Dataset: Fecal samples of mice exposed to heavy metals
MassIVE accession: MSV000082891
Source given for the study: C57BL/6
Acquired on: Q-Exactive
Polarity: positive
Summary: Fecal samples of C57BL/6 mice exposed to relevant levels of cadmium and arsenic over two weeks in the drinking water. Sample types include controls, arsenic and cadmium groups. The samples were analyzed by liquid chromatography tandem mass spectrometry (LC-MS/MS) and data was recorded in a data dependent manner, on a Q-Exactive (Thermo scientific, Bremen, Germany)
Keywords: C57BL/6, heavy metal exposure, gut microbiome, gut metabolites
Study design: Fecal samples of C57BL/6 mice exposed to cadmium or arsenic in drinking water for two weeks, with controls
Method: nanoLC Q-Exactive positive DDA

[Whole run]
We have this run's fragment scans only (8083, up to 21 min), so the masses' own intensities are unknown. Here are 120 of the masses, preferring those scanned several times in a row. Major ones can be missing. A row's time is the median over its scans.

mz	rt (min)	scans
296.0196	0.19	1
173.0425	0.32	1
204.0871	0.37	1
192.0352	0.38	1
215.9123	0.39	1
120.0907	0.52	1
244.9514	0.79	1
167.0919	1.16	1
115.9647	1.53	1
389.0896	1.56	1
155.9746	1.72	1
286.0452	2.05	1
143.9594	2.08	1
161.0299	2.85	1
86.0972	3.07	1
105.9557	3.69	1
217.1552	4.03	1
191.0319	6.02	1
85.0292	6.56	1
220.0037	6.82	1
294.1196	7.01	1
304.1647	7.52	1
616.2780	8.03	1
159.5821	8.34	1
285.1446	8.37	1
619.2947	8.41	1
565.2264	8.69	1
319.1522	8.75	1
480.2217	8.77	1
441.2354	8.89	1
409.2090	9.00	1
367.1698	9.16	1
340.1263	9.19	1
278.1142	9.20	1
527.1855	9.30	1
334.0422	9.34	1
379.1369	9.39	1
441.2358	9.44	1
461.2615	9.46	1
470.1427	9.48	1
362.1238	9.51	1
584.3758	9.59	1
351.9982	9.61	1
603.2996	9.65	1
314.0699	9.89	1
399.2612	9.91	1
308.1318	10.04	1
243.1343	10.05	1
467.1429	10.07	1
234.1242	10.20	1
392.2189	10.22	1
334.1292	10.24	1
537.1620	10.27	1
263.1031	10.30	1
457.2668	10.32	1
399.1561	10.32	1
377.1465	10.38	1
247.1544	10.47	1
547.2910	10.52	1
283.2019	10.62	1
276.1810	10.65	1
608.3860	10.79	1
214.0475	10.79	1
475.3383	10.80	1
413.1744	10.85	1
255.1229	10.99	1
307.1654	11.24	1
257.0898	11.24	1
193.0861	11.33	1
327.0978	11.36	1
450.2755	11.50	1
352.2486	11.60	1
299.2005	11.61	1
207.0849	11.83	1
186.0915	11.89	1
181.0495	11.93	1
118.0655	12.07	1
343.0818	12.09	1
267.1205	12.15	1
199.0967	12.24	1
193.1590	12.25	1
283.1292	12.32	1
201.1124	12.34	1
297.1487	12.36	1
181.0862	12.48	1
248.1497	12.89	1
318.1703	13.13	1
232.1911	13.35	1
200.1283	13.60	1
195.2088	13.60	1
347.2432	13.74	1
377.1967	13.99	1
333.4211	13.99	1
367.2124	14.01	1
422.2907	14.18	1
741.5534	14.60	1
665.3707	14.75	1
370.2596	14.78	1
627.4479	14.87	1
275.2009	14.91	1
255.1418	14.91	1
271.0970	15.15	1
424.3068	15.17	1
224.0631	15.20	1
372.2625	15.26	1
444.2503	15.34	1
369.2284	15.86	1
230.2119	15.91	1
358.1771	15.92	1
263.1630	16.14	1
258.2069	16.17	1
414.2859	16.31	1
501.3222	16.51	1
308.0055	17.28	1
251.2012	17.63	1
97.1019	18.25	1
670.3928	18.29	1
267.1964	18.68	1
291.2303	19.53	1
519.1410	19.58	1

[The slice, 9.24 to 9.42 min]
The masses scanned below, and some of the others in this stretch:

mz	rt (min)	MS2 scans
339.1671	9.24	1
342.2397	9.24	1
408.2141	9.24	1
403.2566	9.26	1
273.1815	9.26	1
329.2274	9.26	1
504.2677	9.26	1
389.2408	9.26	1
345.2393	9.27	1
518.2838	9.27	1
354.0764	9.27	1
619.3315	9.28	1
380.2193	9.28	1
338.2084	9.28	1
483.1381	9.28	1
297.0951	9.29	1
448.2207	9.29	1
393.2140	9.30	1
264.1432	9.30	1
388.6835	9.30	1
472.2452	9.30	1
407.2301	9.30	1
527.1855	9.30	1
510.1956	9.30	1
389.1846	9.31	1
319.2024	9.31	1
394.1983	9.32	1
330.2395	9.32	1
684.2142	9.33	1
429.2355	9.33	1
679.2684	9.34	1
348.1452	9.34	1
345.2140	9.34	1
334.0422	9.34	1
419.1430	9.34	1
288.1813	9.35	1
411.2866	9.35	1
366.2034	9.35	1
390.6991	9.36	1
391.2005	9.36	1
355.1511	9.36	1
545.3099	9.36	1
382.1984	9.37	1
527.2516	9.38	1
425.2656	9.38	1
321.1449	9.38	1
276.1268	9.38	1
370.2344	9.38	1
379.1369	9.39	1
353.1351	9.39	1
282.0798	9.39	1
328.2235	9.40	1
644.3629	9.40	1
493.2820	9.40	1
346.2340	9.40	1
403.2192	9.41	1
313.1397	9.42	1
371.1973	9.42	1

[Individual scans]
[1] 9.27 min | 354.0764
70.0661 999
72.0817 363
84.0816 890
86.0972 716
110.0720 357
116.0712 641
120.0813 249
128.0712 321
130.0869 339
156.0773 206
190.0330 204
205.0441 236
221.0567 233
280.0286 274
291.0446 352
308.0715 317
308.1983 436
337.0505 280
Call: Ion formula probably C14H16N3O6S+.
Peaks:
  70.0661 C4H8N+
  72.0817 C4H10N+
  84.0816 C5H10N+
  110.0720 C5H8N3+
  116.0712 C5H10NO2+
  120.0813 C8H10N+
  128.0712 C6H10NO2+
  130.0869 C6H12NO2+
  156.0773 C6H10N3O2+
  190.0330 C10H8NOS+
  205.0441 C10H9N2OS+
  221.0567 C10H9N2O4+
  280.0286 C12H10NO5S+ (loss of C2H6N2O)
  291.0446 C13H11N2O4S+ (loss of CH5NO2)
  308.0715 C13H14N3O4S+ (loss of CH2O2)
  337.0505 C14H13N2O6S+ (loss of NH3)

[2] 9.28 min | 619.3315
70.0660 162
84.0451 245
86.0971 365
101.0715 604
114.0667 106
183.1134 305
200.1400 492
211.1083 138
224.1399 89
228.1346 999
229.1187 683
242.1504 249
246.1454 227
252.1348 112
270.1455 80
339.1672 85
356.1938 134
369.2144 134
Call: Ion formula probably C26H47N6O11+. This ion alone may not settle the call.
Peaks:
  70.0660 C4H8N+
  84.0451 C4H6NO+
  86.0971 C5H12N+
  101.0715 C4H9N2O+
  114.0667 C4H8N3O+
  183.1134 C9H15N2O2+
  200.1400 C9H18N3O2+
  211.1083 C10H15N2O3+
  224.1399 C11H18N3O2+
  228.1346 C10H18N3O3+
  229.1187 C10H17N2O4+
  242.1504 C11H20N3O3+
  246.1454 C10H20N3O4+
  252.1348 C12H18N3O3+
  270.1455 C12H20N3O4+

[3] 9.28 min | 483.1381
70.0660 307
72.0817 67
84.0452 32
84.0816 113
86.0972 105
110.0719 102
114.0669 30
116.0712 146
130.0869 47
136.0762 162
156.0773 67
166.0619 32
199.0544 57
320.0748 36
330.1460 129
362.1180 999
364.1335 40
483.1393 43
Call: C20H27N4O6S2+; most likely C20H26N4O6S2 as [M+H]+. No structure assigned.
Peaks:
  70.0660 C4H8N+
  72.0817 C4H10N+
  84.0816 C5H10N+
  86.0972 C5H12N+
  110.0719 C5H8N3+
  116.0712 C5H10NO2+
  130.0869 C6H12NO2+
  136.0762 C8H10NO+
  156.0773 C6H10N3O2+
  330.1460 C17H20N3O4+
  362.1180 C17H20N3O4S+
  364.1335 C17H22N3O4S+
  483.1393 C20H27N4O6S2+ (precursor)

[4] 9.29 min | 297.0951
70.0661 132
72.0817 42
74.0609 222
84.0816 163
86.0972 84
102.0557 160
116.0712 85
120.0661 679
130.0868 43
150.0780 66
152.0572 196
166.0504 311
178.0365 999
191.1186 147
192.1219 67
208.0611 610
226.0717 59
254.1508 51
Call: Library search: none. Formula candidates: C10H13N6O5+ 0.40. Small ions: 150.0780 C6H8N5+, 120.0661 C4H10NO3+, 116.0712 C5H10NO2+, 102.0557 C4H8NO2+, 86.0972 C5H12N+, 84.0816 C5H10N+, 74.0609 C3H8NO+, 70.0661 C4H8N+. Commonly read as 84.0816 (lysine or pipecolate immonium), though other structures fit.

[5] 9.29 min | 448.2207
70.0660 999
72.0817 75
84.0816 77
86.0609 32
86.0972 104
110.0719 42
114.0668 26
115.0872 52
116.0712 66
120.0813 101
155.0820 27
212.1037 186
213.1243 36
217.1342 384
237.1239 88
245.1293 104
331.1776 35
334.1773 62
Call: C21H30N5O6+; most likely C21H29N5O6 as [M+H]+. No structure assigned. Class: Polypeptides.
Peaks:
  70.0660 C4H8N+
  72.0817 C4H10N+
  84.0816 C5H10N+
  86.0972 C5H12N+
  110.0719 C5H8N3+
  115.0872 C5H11N2O+
  116.0712 C5H10NO2+
  120.0813 C8H10N+
  212.1037 C9H14N3O3+
  217.1342 C13H17N2O+
  237.1239 C12H17N2O3+
  245.1293 C14H17N2O2+
  334.1773 C17H24N3O4+
Chance of each structure for C21H29N5O6 [M+H]+:
  CC(NC(=O)C(Cc1ccccc1)NC(=O)C1CCCN1C(=O)C(N)CC(N)=O)C(=O)O (in silico), p=0.14
  not listed, p=0.86

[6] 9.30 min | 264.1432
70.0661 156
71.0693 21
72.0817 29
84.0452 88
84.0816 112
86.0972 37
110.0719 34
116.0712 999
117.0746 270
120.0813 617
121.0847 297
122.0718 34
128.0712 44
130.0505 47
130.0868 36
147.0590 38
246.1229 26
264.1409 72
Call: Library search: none. Formula: undetermined. Small ions: 120.0813 C8H10N+, 116.0712 C5H10NO2+, 84.0816 C5H10N+, 84.0452 C4H6NO+, 70.0661 C4H8N+. Commonly read as 120.0813 (phenylalanine immonium), 70.0661 (proline immonium), though other structures fit.

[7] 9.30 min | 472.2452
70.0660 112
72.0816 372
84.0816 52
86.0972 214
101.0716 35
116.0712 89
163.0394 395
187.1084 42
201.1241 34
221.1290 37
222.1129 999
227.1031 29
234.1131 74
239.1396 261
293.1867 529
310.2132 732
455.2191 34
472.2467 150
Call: Tentatively O=C(C=Cc1ccc(O)c(O)c1)NCCCCNCCCNC(=O)CCc1ccc(O)c(O)c1 (C25H33N3O6, [M+H]+).
Peaks:
  70.0660 C4H8N+
  72.0816 C4H10N+
  84.0816 C5H10N+
  86.0972 C5H12N+
  116.0712 C5H10NO2+
  163.0394 C9H7O3+
  187.1084 C8H15N2O3+
  222.1129 C12H16NO3+
  234.1131 C13H16NO3+
  239.1396 C12H19N2O3+
  293.1867 C16H25N2O3+
  310.2132 C16H28N3O3+
  472.2467 C25H34N3O6+ (precursor)
Chance of each structure for C25H33N3O6 [M+H]+:
  O=C(C=Cc1ccc(O)c(O)c1)NCCCCNCCCNC(=O)CCc1ccc(O)c(O)c1, p=0.59
  NCCCCN(CCCNC(=O)CCc1ccc(O)c(O)c1)C(=O)C=Cc1ccc(O)c(O)c1 (in silico), p=0.03
  not listed, p=0.38

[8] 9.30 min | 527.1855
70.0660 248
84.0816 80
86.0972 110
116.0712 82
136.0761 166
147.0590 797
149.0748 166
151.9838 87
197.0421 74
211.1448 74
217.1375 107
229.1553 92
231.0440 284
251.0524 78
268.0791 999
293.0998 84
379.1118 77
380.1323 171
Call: C19H35N4O9S2+; most likely C19H34N4O9S2 as [M+H]+. No structure assigned.
Peaks:
  70.0660 C4H8N+
  84.0816 C5H10N+
  86.0972 C5H12N+
  116.0712 C5H10NO2+
  136.0761 C8H10NO+
  147.0590 C5H11N2OS+
  149.0748 C5H13N2OS+
  211.1448 C11H19N2O2+
  217.1375 C10H21N2OS+
  229.1553 C11H21N2O3+
  380.1323 C14H26N3O5S2+
Chance of each structure for C19H34N4O9S2 [M+H]+:
  CC(C)(CO)C(O)C(=O)NCCC(=O)NCCSSCC(NC(=O)CCC(N)C(=O)O)C(=O)O (in silico), p=0.13
  not listed, p=0.87

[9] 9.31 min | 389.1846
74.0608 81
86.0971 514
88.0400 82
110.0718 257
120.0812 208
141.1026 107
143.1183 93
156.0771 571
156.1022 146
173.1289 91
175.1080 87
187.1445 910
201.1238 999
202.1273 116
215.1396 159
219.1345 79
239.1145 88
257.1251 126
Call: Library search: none. Formula: undetermined. Small ions: 156.0771 C6H10N3O2+, 120.0812 C8H10N+, 110.0718 C5H8N3+, 88.0400 C3H6NO2+, 86.0971 C5H12N+, 74.0608 C3H8NO+. Commonly read as 120.0812 (phenylalanine immonium), 110.0718 (histidine immonium), 86.0971 (leucine or isoleucine immonium), though other structures fit.

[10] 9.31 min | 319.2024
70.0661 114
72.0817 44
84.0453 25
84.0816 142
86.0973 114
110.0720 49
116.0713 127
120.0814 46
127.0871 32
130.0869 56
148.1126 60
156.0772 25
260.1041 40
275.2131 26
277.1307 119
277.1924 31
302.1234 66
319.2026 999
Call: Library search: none. Formula: undetermined. Losses from the precursor: C2H2O to 277.1924, CO2 to 275.2131. Small ions: 148.1126 C10H14N+, 130.0869 C6H12NO2+, 127.0871 C6H11N2O+, 120.0814 C8H10N+, 116.0713 C5H10NO2+, 110.0720 C5H8N3+, 86.0973 C5H12N+, 84.0816 C5H10N+, 84.0453 C4H6NO+, 72.0817 C4H10N+, 70.0661 C4H8N+. Commonly read as 120.0814 (phenylalanine immonium), 110.0720 (histidine immonium), 86.0973 (leucine or isoleucine immonium), though other structures fit.

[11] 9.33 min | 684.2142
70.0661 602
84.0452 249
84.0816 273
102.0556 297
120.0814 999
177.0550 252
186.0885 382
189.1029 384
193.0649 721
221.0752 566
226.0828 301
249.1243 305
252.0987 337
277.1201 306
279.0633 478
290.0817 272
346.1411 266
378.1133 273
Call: C27H38N7O10S2+; most likely C27H37N7O10S2 as [M+H]+. No structure assigned.
Peaks:
  70.0661 C4H8N+
  84.0452 C4H6NO+
  84.0816 C5H10N+
  102.0556 C4H8NO2+
  120.0814 C8H10N+
  177.0550 C10H9O3+
  186.0885 C7H12N3O3+
  189.1029 C11H13N2O+
  221.0752 C11H13N2OS+
  226.0828 C9H12N3O4+
  249.1243 C13H17N2O3+
  252.0987 C11H14N3O4+
Chance of each structure for C27H37N7O10S2 [M+H]+:
  CC1NC(=O)C(CC(N)=O)NC(=O)C(CCC(=O)O)NC(=O)C(Cc2ccccc2)NC(=O)C(N)CSSCC(C(=O)O)NC1=O (in silico), p=0.13
  not listed, p=0.87

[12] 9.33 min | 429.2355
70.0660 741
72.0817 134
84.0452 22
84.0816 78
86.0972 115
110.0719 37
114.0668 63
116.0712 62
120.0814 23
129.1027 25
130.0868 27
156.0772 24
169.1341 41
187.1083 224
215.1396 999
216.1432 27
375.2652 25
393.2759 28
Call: C19H33N4O7+; most likely C19H32N4O7 as [M+H]+. No structure assigned.
Peaks:
  70.0660 C4H8N+
  72.0817 C4H10N+
  84.0816 C5H10N+
  86.0972 C5H12N+
  114.0668 C4H8N3O+
  116.0712 C5H10NO2+
  169.1341 C9H17N2O+
  187.1083 C8H15N2O3+
  215.1396 C10H19N2O3+

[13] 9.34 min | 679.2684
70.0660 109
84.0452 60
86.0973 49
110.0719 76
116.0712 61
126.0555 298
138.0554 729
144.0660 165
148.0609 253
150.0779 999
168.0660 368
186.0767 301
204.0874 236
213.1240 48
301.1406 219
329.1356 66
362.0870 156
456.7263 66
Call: [M+H]+ of C27H42N4O16; a weak lead is (NAG)(anNAM)-Ae, CC(=O)NC1C(OC2C3COC(O3)C(NC(C)=O)C2OC(C)C(=O)NC(C)C(=O)NC(CCC(=O)O)C(=O)O)OC(CO)C(O)C1O or something close to it.
Peaks:
  70.0660 C4H8N+
  84.0452 C4H6NO+
  86.0973 C5H12N+
  110.0719 C5H8N3+
  116.0712 C5H10NO2+
  126.0555 C6H8NO2+
  138.0554 C7H8NO2+
  144.0660 C6H10NO3+
  148.0609 C5H10NO4+
  150.0779 C5H12NO4+
  168.0660 C8H10NO3+
  186.0767 C8H12NO4+
  204.0874 C8H14NO5+
  213.1240 C10H17N2O3+
  301.1406 C13H21N2O6+

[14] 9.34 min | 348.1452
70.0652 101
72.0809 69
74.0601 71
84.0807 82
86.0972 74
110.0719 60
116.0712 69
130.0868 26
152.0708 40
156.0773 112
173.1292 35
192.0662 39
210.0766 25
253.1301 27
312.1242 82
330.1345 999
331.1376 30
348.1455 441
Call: C18H22NO6+; most likely C18H21NO6 as [M+H]+. No structure assigned.
Peaks:
  70.0652 C4H8N+
  72.0809 C4H10N+
  74.0601 C3H8NO+
  84.0807 C5H10N+
  86.0972 C5H12N+
  116.0712 C5H10NO2+
  152.0708 C8H10NO2+
  312.1242 C18H18NO4+ (loss of 2 H2O)
  330.1345 C18H20NO5+ (loss of H2O)
  348.1455 C18H22NO6+ (precursor)

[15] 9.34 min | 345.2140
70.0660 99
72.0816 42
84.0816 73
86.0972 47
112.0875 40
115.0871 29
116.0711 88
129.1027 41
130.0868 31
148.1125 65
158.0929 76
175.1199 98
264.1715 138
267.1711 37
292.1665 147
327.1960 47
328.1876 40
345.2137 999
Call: C15H29N4O5+; most likely C15H28N4O5 as [M+H]+. No structure assigned.
Peaks:
  70.0660 C4H8N+
  72.0816 C4H10N+
  84.0816 C5H10N+
  86.0972 C5H12N+
  112.0875 C5H10N3+
  115.0871 C5H11N2O+
  116.0711 C5H10NO2+
  129.1027 C6H13N2O+
  130.0868 C6H12NO2+
  148.1125 C10H14N+
  158.0929 C6H12N3O2+
  175.1199 C6H15N4O2+
  264.1715 C14H22N3O2+
  267.1711 C14H23N2O3+ (loss of CH6N2O2)
  292.1665 C15H22N3O3+ (loss of 2 H2O + NH3)
  328.1876 C15H26N3O5+ (loss of NH3)
  345.2137 C15H29N4O5+ (precursor)
Chance of each structure for C15H28N4O5 [M+H]+:
  N=C(N)NCCCC(NC(=O)CCCCCCCC(=O)O)C(=O)O (in silico), p=0.21
  not listed, p=0.79

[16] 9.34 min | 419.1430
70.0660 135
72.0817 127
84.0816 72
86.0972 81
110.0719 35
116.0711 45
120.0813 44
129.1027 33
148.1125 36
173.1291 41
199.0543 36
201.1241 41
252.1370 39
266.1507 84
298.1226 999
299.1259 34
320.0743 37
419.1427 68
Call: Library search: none. Formula candidates: C16H27N4O5S2+ 0.12. Small ions: 86.0972 C5H12N+, 84.0816 C5H10N+, 72.0817 C4H10N+, 70.0660 C4H8N+.

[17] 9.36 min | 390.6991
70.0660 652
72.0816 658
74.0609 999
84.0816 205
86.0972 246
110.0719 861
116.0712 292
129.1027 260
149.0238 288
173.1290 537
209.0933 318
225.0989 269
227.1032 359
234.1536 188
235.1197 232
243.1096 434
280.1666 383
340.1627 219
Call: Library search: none. Formula: undetermined. Small ions: 129.1027 C6H13N2O+, 116.0712 C5H10NO2+, 110.0719 C5H8N3+, 86.0972 C5H12N+, 84.0816 C5H10N+, 74.0609 C3H8NO+, 72.0816 C4H10N+, 70.0660 C4H8N+. Commonly read as 110.0719 (histidine immonium), 86.0972 (leucine or isoleucine immonium), 84.0816 (lysine or pipecolate immonium), though other structures fit.

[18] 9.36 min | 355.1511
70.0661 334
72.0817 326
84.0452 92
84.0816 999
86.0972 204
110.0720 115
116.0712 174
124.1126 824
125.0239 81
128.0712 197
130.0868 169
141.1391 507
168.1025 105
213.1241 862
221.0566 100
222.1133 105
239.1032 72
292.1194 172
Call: Level 4: C16H22N2O7 | [M+H]+.
Peaks:
  70.0661 C4H8N+
  72.0817 C4H10N+
  84.0452 C4H6NO+
  84.0816 C5H10N+
  86.0972 C5H12N+
  116.0712 C5H10NO2+
  124.1126 C8H14N+
  125.0239 C6H5O3+
  128.0712 C6H10NO2+
  130.0868 C6H12NO2+
  141.1391 C8H17N2+
  168.1025 C9H14NO2+
  213.1241 C10H17N2O3+
  221.0566 C10H9N2O4+
  222.1133 C12H16NO3+
  239.1032 C11H15N2O4+
  292.1194 C15H18NO5+ (loss of CH5NO2)

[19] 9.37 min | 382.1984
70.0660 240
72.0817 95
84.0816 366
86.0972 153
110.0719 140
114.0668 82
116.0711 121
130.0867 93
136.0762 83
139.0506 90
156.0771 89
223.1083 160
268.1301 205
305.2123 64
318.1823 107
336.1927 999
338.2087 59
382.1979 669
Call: C18H28N3O6+; most likely C18H27N3O6 as [M+H]+. No structure assigned.
Peaks:
  70.0660 C4H8N+
  72.0817 C4H10N+
  84.0816 C5H10N+
  86.0972 C5H12N+
  110.0719 C5H8N3+
  114.0668 C4H8N3O+
  116.0711 C5H10NO2+
  130.0867 C6H12NO2+
  136.0762 C8H10NO+
  139.0506 C6H7N2O2+
  156.0771 C6H10N3O2+
  223.1083 C11H15N2O3+
  268.1301 C12H18N3O4+
  318.1823 C17H24N3O3+ (loss of CH2O2 + H2O)
  336.1927 C17H26N3O4+ (loss of CH2O2)
  338.2087 C17H28N3O4+ (loss of CO2)
  382.1979 C18H28N3O6+ (precursor)

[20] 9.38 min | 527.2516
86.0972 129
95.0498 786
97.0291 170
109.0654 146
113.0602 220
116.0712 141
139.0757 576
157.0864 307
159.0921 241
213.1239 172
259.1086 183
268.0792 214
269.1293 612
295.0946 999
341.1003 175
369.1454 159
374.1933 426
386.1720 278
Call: C27H35N4O7+; most likely C27H34N4O7 as [M+H]+. No structure assigned. A better scan would help confirm this.
Peaks:
  86.0972 C5H12N+
  95.0498 C6H7O+
  97.0291 C5H5O2+
  109.0654 C7H9O+
  113.0602 C6H9O2+
  116.0712 C5H10NO2+
  139.0757 C8H11O2+
  157.0864 C8H13O3+
  159.0921 C10H11N2+
  213.1239 C10H17N2O3+
  259.1086 C14H15N2O3+
  269.1293 C16H17N2O2+
  295.0946 C13H15N2O6+
  369.1454 C20H21N2O5+
  374.1933 C16H28N3O7+
  386.1720 C20H24N3O5+

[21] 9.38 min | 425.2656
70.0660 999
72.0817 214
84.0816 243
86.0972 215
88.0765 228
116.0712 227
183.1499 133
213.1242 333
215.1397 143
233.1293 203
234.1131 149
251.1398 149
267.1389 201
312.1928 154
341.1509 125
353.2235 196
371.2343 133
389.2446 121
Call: C22H37N2O6+; most likely C22H36N2O6 as [M+H]+. No structure assigned.
Peaks:
  70.0660 C4H8N+
  72.0817 C4H10N+
  84.0816 C5H10N+
  86.0972 C5H12N+
  88.0765 C4H10NO+
  116.0712 C5H10NO2+
  183.1499 C10H19N2O+
  213.1242 C10H17N2O3+
  215.1397 C10H19N2O3+
  233.1293 C13H17N2O2+
  234.1131 C13H16NO3+
  251.1398 C13H19N2O3+
  353.2235 C22H29N2O2+
  371.2343 C22H31N2O3+ (loss of 3 H2O)
  389.2446 C22H33N2O4+ (loss of 2 H2O)

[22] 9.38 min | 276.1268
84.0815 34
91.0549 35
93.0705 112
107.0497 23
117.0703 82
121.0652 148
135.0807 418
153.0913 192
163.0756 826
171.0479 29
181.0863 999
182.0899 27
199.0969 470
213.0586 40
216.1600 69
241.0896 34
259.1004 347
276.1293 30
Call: Composition C12H22NO4S+; not identified further.
Peaks:
  93.0705 C7H9+
  117.0703 C9H9+
  121.0652 C8H9O+
  135.0807 C9H11O+
  153.0913 C9H13O2+
  163.0756 C10H11O2+
  181.0863 C10H13O3+
  199.0969 C10H15O4+ (loss of C2H7NS)
  213.0586 C10H13O3S+
  216.1600 C11H22NO3+ (loss of COS)
  259.1004 C12H19O4S+ (loss of NH3)
  276.1293 C12H22NO4S+ (precursor)

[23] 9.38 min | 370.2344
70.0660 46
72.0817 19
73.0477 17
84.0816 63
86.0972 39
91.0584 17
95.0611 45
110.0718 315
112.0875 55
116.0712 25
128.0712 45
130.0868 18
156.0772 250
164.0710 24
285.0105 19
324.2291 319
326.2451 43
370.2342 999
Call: Ion formula probably C18H32N3O5+.
Peaks:
  70.0660 C4H8N+
  72.0817 C4H10N+
  84.0816 C5H10N+
  86.0972 C5H12N+
  95.0611 C5H7N2+
  110.0718 C5H8N3+
  112.0875 C5H10N3+
  116.0712 C5H10NO2+
  128.0712 C6H10NO2+
  130.0868 C6H12NO2+
  156.0772 C6H10N3O2+
  164.0710 C9H10NO2+
  324.2291 C17H30N3O3+ (loss of CH2O2)
  326.2451 C17H32N3O3+ (loss of CO2)
  370.2342 C18H32N3O5+ (precursor)

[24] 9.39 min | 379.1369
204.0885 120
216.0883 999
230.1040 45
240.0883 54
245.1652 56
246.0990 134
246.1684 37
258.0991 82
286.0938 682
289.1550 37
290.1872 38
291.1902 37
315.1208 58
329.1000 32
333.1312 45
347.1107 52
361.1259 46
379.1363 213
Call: C15H19N6O6+; most likely C15H18N6O6 as [M+H]+. No structure assigned.
Peaks:
  286.0938 C13H12N5O3+ (loss of C2H7NO3)
  315.1208 C14H15N6O3+ (loss of CH2O2 + H2O)
  333.1312 C14H17N6O4+ (loss of CH2O2)
  347.1107 C14H15N6O5+ (loss of CH4O)
  361.1259 C15H17N6O5+ (loss of H2O)
  379.1363 C15H19N6O6+ (precursor)
Chance of each structure for C15H18N6O6 [M+H]+:
  COC(=O)NC(C(=O)O)C(O)Cc1c(C)nc2n(C)c3nc[nH]c3c(=O)n12 (in silico), p=0.22
  not listed, p=0.78

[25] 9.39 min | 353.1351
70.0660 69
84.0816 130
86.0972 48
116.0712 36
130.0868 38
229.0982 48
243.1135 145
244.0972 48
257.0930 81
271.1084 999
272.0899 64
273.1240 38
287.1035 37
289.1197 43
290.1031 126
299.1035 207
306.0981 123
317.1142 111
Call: Composition C16H21N2O7+; not identified further.
Peaks:
  70.0660 C4H8N+
  84.0816 C5H10N+
  86.0972 C5H12N+
  229.0982 C13H13N2O2+
  243.1135 C14H15N2O2+
  244.0972 C14H14NO3+
  257.0930 C14H13N2O3+
  271.1084 C15H15N2O3+
  289.1197 C15H17N2O4+ (loss of CH2O2 + H2O)
  290.1031 C15H16NO5+ (loss of CH5NO2)
  299.1035 C16H15N2O4+ (loss of 3 H2O)
  306.0981 C15H16NO6+ (loss of CH5NO)
  317.1142 C16H17N2O5+ (loss of 2 H2O)

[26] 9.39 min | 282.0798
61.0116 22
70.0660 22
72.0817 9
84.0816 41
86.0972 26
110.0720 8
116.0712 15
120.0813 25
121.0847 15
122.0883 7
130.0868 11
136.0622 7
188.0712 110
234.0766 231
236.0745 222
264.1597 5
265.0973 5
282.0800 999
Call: Ion formula probably C13H16NO4S+.
Peaks:
  61.0116 C2H5S+
  70.0660 C4H8N+
  84.0816 C5H10N+
  86.0972 C5H12N+
  116.0712 C5H10NO2+
  120.0813 C8H10N+
  130.0868 C6H12NO2+
  188.0712 C11H10NO2+ (loss of C2H6O2S)
  234.0766 C12H12NO4+ (loss of CH4S)
  236.0745 C12H14NO2S+ (loss of CH2O2)
  282.0800 C13H16NO4S+ (precursor)

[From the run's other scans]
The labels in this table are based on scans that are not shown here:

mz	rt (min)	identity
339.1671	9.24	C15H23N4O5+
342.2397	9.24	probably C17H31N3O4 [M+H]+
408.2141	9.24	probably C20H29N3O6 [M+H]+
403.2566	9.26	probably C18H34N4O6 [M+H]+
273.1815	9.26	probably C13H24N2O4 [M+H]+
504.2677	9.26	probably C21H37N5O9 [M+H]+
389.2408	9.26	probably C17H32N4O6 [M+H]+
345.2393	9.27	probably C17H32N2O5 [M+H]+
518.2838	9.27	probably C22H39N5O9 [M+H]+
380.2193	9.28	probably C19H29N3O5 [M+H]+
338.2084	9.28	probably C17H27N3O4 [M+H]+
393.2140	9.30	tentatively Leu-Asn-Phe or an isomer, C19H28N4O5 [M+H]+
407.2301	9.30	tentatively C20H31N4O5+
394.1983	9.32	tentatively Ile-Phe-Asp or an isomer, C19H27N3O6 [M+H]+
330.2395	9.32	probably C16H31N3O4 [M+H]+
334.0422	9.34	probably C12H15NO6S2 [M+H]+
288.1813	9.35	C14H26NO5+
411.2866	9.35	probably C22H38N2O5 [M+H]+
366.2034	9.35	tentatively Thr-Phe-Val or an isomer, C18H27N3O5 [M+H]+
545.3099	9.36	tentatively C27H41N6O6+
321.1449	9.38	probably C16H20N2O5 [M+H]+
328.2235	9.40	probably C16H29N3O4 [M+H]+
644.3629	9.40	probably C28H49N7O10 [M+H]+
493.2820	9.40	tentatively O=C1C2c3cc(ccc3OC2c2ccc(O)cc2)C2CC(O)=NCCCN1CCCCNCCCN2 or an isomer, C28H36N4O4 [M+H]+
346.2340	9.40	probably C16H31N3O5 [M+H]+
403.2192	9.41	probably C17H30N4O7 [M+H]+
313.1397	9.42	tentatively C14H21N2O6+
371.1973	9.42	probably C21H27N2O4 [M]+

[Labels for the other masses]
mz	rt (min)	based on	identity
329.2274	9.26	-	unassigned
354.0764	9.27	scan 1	tentatively C14H16N3O6S+
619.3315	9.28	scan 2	tentatively C26H47N6O11+
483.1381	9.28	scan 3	probably C20H26N4O6S2 [M+H]+
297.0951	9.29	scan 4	unassigned
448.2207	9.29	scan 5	probably C21H29N5O6 [M+H]+
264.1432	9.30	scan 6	unassigned
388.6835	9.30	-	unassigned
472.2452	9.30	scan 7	tentatively O=C(C=Cc1ccc(O)c(O)c1)NCCCCNCCCNC(=O)CCc1ccc(O)c(O)c1, C25H33N3O6 [M+H]+
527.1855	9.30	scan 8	probably C19H34N4O9S2 [M+H]+
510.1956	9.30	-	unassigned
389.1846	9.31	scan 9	unassigned
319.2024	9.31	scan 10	unassigned
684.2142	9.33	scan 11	probably C27H37N7O10S2 [M+H]+
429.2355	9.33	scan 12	probably C19H32N4O7 [M+H]+
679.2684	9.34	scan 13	tentatively (NAG)(anNAM)-Ae or an isomer, C27H42N4O16 [M+H]+
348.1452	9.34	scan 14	probably C18H21NO6 [M+H]+
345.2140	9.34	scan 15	probably C15H28N4O5 [M+H]+
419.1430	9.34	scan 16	unassigned
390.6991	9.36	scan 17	unassigned
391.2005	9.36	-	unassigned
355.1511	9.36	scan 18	probably C16H22N2O7 [M+H]+
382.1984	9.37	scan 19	probably C18H27N3O6 [M+H]+
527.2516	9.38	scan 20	probably C27H34N4O7 [M+H]+
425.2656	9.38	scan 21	probably C22H36N2O6 [M+H]+
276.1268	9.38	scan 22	C12H22NO4S+
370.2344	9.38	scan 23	tentatively C18H32N3O5+
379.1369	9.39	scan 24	probably C15H18N6O6 [M+H]+
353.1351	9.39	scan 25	C16H21N2O7+
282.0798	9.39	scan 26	tentatively C13H16NO4S+